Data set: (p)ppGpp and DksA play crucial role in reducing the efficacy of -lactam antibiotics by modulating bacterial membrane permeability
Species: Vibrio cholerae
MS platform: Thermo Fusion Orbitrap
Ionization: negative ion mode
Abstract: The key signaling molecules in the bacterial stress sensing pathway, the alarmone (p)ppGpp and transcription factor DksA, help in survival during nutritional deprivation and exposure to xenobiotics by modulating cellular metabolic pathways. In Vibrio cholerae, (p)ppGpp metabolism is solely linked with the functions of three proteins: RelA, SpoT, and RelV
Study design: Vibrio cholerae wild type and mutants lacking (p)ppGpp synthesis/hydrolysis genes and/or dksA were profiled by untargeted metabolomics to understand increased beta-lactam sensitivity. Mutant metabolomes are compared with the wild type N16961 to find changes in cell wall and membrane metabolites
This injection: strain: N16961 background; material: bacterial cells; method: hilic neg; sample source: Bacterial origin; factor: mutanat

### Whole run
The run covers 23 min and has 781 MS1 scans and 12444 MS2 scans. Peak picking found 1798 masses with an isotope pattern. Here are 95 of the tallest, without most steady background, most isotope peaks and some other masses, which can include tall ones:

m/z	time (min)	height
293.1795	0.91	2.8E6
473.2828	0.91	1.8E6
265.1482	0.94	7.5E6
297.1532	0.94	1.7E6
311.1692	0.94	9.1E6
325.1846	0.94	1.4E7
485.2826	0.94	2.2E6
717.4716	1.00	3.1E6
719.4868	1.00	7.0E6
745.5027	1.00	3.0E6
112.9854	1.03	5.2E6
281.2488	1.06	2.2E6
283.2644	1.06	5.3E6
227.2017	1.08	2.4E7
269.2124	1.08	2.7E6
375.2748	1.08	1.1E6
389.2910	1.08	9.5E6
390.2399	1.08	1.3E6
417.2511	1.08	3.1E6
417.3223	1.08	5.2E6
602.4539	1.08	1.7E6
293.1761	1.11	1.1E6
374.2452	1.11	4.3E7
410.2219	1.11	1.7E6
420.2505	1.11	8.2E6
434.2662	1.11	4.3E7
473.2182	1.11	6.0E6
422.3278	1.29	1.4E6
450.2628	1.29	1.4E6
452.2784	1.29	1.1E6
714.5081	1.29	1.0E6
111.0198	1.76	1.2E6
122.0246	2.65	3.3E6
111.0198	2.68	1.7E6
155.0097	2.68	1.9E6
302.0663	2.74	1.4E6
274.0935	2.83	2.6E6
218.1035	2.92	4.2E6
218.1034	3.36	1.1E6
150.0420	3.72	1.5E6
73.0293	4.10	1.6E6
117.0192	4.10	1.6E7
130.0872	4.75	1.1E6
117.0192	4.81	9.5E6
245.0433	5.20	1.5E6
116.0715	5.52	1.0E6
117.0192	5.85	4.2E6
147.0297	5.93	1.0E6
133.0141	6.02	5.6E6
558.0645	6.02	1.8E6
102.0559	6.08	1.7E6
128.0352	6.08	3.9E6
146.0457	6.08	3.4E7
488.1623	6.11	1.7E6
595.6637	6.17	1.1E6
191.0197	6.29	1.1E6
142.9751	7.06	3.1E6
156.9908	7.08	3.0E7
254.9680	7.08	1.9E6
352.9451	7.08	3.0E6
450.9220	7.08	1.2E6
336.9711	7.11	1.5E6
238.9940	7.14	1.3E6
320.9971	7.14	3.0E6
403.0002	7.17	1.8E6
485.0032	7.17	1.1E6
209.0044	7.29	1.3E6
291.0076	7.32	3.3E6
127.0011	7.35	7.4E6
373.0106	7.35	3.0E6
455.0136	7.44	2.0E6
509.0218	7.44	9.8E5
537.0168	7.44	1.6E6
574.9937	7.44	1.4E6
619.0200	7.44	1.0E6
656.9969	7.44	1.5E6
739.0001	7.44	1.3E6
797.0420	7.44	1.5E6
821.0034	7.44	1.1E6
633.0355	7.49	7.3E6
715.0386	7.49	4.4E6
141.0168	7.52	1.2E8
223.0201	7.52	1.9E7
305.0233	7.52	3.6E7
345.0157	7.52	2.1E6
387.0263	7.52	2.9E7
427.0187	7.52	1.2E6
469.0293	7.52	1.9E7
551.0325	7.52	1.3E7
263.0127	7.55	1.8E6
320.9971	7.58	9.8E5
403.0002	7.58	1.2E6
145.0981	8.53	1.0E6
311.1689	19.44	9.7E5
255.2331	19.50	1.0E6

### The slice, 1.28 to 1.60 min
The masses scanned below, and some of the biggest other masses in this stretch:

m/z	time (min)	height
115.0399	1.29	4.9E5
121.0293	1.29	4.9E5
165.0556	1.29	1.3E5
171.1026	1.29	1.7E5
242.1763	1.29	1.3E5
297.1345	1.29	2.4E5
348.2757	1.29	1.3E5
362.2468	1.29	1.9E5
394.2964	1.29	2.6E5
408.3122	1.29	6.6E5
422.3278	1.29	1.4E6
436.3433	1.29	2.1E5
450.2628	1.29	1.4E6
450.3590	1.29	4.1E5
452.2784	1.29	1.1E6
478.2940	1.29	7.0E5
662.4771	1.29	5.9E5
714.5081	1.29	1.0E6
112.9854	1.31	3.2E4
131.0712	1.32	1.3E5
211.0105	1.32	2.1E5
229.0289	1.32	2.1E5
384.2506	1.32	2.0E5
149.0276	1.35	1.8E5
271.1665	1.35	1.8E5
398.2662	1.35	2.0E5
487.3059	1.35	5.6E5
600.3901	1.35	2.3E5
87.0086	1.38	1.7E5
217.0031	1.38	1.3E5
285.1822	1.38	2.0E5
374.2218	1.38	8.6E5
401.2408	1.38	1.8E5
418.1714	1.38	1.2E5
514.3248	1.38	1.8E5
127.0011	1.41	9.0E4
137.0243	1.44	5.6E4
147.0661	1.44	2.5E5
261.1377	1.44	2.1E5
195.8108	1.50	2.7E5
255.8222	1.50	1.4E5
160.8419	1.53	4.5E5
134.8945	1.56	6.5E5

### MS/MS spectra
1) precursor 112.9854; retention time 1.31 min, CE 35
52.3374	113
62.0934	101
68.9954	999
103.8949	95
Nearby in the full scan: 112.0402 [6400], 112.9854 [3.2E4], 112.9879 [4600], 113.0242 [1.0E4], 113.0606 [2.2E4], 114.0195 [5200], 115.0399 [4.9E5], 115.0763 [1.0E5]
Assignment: Likely Trifluoroacetic acid, O=C(O)C(F)(F)F (C2HF3O2, [M-H]-). (p = 0.78) Likely class: Carboxylic acids and derivatives. This scan alone may not settle the call. The spectrum may be mixed.
Structure candidates for C2HF3O2 [M-H]-, most likely first: Trifluoroacetic acid, O=C(O)C(F)(F)F, p=78%; something else, p=22%
Assigned peaks: m/z 68.9954 CF3- (loss of CO2)

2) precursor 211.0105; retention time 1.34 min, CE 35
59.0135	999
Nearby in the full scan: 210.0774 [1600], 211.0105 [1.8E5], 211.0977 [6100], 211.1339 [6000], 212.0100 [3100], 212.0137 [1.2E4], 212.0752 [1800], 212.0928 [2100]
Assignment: Best ion formula, uncertain: C6H11O4S2-. This scan alone may not settle the call. (p = 0.89).
Assigned peaks: m/z 59.0135 C2H3O2- (loss of C4H8O2S2)

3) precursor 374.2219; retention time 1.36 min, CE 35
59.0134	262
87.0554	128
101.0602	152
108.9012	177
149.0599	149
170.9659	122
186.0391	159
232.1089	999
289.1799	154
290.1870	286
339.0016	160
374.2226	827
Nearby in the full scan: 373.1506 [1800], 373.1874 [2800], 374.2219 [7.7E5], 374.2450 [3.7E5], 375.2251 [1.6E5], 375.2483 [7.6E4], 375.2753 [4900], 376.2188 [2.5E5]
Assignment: No formula scored well. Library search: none.

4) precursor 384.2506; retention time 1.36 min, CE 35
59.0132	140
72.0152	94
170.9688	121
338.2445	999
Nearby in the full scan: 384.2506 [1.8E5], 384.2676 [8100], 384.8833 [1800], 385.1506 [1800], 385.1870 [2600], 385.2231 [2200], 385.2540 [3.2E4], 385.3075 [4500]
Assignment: Composition C19H34N3O5-; not identified further. (p = 0.94).
Assigned peaks: m/z 338.2445 C18H32N3O3- (loss of CH2O2); m/z 59.0132 C2H3O2-

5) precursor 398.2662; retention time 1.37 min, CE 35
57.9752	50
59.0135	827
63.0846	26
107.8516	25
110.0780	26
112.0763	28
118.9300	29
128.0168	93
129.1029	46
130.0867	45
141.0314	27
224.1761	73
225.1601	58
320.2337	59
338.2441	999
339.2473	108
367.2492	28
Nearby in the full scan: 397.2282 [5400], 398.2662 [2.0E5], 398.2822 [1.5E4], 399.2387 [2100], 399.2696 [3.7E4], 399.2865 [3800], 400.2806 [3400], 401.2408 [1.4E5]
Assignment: Best ion formula, uncertain: C20H36N3O5-. (p = 0.89).
Assigned peaks: m/z 338.2441 C18H32N3O3- (loss of C2H4O2); m/z 320.2337 C18H30N3O2- (loss of C2H6O3); m/z 225.1601 C12H21N2O2- (loss of C8H15NO3); m/z 224.1761 C12H22N3O- (loss of C8H14O4); m/z 130.0867 C6H12NO2-; m/z 129.1029 C6H13N2O-; m/z 59.0135 C2H3O2-

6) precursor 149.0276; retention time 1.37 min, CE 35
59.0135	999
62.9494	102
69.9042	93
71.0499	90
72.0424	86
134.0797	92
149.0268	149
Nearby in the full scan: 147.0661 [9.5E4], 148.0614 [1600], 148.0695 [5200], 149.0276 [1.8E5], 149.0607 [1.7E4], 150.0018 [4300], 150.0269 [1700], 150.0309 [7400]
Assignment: C5H9O3S-; most likely C5H10O3S as [M-H]-. No structure assigned. (p = 0.76).
Assigned peaks: m/z 149.0268 C5H9O3S- precursor; m/z 71.0499 C4H7O- (loss of CH2O2S); m/z 59.0135 C2H3O2- (loss of C3H6OS)

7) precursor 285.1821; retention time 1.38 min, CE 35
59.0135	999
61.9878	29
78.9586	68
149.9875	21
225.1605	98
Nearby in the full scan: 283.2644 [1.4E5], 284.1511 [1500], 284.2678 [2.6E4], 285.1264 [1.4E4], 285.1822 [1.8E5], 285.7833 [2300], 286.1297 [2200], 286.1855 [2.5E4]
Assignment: Best ion formula, uncertain: C14H25N2O4-. (p = 0.77).
Assigned peaks: m/z 225.1605 C12H21N2O2- (loss of C2H4O2); m/z 59.0135 C2H3O2-

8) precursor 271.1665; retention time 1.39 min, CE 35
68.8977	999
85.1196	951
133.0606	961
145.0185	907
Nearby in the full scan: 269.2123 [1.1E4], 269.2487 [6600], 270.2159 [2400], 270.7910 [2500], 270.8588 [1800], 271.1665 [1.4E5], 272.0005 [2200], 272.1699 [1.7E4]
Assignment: Comes out with scan 7, and together they fit one molecule, C12H22N2O2, as [M+CH3COO]- there and [M+HCOO]- here. The ion is then C13H23N2O4-.

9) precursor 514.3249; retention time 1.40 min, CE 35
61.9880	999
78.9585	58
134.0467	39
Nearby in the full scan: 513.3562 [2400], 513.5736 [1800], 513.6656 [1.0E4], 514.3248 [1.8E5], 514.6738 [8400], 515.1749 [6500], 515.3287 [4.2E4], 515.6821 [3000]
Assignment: Ranked ion formulas (unconfirmed): C23H48NO11- 0.09. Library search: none.

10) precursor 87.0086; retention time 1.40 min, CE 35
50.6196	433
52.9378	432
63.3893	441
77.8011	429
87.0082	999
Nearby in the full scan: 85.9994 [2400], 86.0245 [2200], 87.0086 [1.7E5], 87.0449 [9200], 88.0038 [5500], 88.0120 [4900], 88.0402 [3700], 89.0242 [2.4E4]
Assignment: Best ion formula, uncertain: C3H3O3-. Possibly formed in the source. Some main peaks are unassigned, so the spectrum may be mixed.

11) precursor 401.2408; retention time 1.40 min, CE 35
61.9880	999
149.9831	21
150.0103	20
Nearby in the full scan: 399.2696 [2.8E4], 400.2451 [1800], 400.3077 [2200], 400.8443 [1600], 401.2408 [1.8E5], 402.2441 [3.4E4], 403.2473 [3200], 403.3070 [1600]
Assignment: Elutes with scan 5, and together they fit one molecule, C18H33N3O3, as [M+CH3COO]- there and [M+NO3]- here. Without that clue: Ranked ion formulas (unconfirmed): C18H33N4O6- 0.72. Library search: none.

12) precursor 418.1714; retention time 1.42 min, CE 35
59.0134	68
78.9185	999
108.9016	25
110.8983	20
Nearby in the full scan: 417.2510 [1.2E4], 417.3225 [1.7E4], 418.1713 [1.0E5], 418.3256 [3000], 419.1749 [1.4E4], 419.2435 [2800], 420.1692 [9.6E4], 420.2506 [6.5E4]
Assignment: Ranked ion formulas (unconfirmed): C18H33BrN3O3- 0.09. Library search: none.

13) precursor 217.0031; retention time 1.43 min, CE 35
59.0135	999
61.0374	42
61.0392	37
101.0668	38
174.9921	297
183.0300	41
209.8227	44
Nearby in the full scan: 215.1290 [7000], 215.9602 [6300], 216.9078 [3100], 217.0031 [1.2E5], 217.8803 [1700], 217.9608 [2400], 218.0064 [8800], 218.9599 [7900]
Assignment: Losses from the precursor: C2H2O to 174.9921. Ranked ion formulas (unconfirmed): C4H11O6P2- 0.20; C5H5N4O4S- 0.09. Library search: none.

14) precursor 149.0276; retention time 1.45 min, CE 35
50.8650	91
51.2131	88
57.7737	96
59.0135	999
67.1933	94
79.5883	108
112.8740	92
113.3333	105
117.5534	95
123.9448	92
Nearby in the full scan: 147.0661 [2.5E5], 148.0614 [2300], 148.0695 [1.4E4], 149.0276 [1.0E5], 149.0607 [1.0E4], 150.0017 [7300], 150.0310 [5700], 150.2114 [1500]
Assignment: C5H9O3S-; most likely C5H10O3S as [M-H]-. No structure assigned. (p = 0.89).
Assigned peaks: m/z 59.0135 C2H3O2- (loss of C3H6OS)

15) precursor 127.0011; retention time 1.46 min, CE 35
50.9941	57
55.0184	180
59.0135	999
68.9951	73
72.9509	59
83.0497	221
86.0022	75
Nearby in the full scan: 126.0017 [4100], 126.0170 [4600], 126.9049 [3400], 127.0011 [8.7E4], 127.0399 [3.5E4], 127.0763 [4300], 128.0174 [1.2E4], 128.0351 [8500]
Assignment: Best ion formula, uncertain: C3H2F3O2-. Some main peaks are unassigned, so the spectrum may be mixed.

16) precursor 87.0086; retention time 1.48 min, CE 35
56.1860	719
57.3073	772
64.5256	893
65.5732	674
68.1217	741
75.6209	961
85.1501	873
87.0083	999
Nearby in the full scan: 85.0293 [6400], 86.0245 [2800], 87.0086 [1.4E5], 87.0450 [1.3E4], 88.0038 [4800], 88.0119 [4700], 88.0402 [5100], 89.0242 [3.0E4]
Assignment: Best ion formula, uncertain: C3H3O3-. Possibly formed in the source. Some main peaks are unassigned, so the spectrum may be mixed.

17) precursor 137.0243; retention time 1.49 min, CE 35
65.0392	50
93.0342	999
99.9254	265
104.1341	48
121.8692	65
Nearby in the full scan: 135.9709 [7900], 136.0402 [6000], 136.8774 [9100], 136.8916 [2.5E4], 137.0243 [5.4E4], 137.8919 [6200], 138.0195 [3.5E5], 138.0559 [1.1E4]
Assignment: C7H5O3-; most likely C7H6O3 as [M-H]-. No structure assigned. (p = 0.95). Likely class: Benzene and substituted derivatives.
Assigned peaks: m/z 93.0342 C6H5O- (loss of CO2); m/z 65.0392 C5H5- (loss of C2O3)

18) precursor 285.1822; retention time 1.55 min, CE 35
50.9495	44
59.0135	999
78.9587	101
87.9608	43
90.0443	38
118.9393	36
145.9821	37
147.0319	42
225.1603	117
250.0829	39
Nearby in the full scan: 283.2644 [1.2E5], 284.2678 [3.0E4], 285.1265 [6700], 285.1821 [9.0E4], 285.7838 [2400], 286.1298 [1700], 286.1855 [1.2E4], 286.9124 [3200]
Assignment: Best ion formula, uncertain: C14H25N2O4-. (p = 0.77).
Assigned peaks: m/z 225.1603 C12H21N2O2- (loss of C2H4O2); m/z 59.0135 C2H3O2-

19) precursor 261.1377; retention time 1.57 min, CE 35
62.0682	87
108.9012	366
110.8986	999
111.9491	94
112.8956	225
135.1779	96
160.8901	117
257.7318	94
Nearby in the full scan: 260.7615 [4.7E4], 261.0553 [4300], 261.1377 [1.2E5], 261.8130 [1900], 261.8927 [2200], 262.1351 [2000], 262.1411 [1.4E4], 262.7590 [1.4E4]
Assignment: Comes out with scan 7, and together they fit one molecule, C12H22N2O2, as [M+CH3COO]- there and [M+Cl]- here. That would make the ion C12H22ClN2O2-.

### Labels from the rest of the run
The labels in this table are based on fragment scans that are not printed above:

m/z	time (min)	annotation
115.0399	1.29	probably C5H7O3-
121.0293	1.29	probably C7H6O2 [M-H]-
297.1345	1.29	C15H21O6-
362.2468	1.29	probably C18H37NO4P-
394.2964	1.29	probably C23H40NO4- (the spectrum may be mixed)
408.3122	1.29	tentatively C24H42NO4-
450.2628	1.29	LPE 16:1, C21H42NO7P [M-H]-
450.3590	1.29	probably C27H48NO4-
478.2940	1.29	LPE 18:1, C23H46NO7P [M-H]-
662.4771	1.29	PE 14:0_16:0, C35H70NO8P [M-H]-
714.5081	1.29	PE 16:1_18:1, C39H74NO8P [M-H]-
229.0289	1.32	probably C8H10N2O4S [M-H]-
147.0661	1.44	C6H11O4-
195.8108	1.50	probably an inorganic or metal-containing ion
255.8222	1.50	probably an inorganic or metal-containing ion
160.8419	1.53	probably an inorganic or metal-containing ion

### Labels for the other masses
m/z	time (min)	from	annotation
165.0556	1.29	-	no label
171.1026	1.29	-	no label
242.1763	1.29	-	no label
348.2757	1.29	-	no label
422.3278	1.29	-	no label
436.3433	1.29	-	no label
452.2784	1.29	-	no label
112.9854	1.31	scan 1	likely Trifluoroacetic acid, C2HF3O2 [M-H]- (the spectrum may be mixed), usually a lab contaminant
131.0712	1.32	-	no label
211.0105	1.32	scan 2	tentatively C6H11O4S2-
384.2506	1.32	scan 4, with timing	probably [M+HCOO]- of the molecule that gives 398.2662 (tentatively C18H33N3O3)
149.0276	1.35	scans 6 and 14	probably C5H10O3S [M-H]-
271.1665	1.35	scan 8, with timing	probably [M+HCOO]- of the molecule that gives 285.1822 (tentatively C12H22N2O2)
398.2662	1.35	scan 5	tentatively C20H36N3O5-, which with 384.2506, 374.2218 and 401.2408 fits [M+CH3COO]- of C18H33N3O3
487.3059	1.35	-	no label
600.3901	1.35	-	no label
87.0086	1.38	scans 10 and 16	tentatively C3H3O3- (the spectrum may be mixed)
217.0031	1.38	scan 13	no label
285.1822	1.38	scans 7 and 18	tentatively C14H25N2O4-, which with 271.1665 and 261.1377 fits [M+CH3COO]- of C12H22N2O2
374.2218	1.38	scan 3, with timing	probably [M+Cl]- of the molecule that gives 398.2662 (tentatively C18H33N3O3)
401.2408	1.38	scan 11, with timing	probably [M+NO3]- of the molecule that gives 398.2662 (tentatively C18H33N3O3)
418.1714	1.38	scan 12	no label
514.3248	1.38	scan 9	no label
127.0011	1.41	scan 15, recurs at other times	tentatively C3H2F3O2- (the spectrum may be mixed) (perhaps background, or a peak's tail)
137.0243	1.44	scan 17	probably C7H6O3 [M-H]-
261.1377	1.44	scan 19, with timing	probably [M+Cl]- of the molecule that gives 285.1822 (tentatively C12H22N2O2)
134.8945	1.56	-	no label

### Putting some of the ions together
- At 1.35 min, 4 masses probably come from one molecule, C18H33N3O3: 398.2662 [M+CH3COO]-, 384.2506 [M+HCOO]-, 374.2218 [M+Cl]- and 401.2408 [M+NO3]-.
- At 1.38 min, 3 masses probably come from one molecule, C12H22N2O2: 285.1822 [M+CH3COO]-, 271.1665 [M+HCOO]- and 261.1377 [M+Cl]-.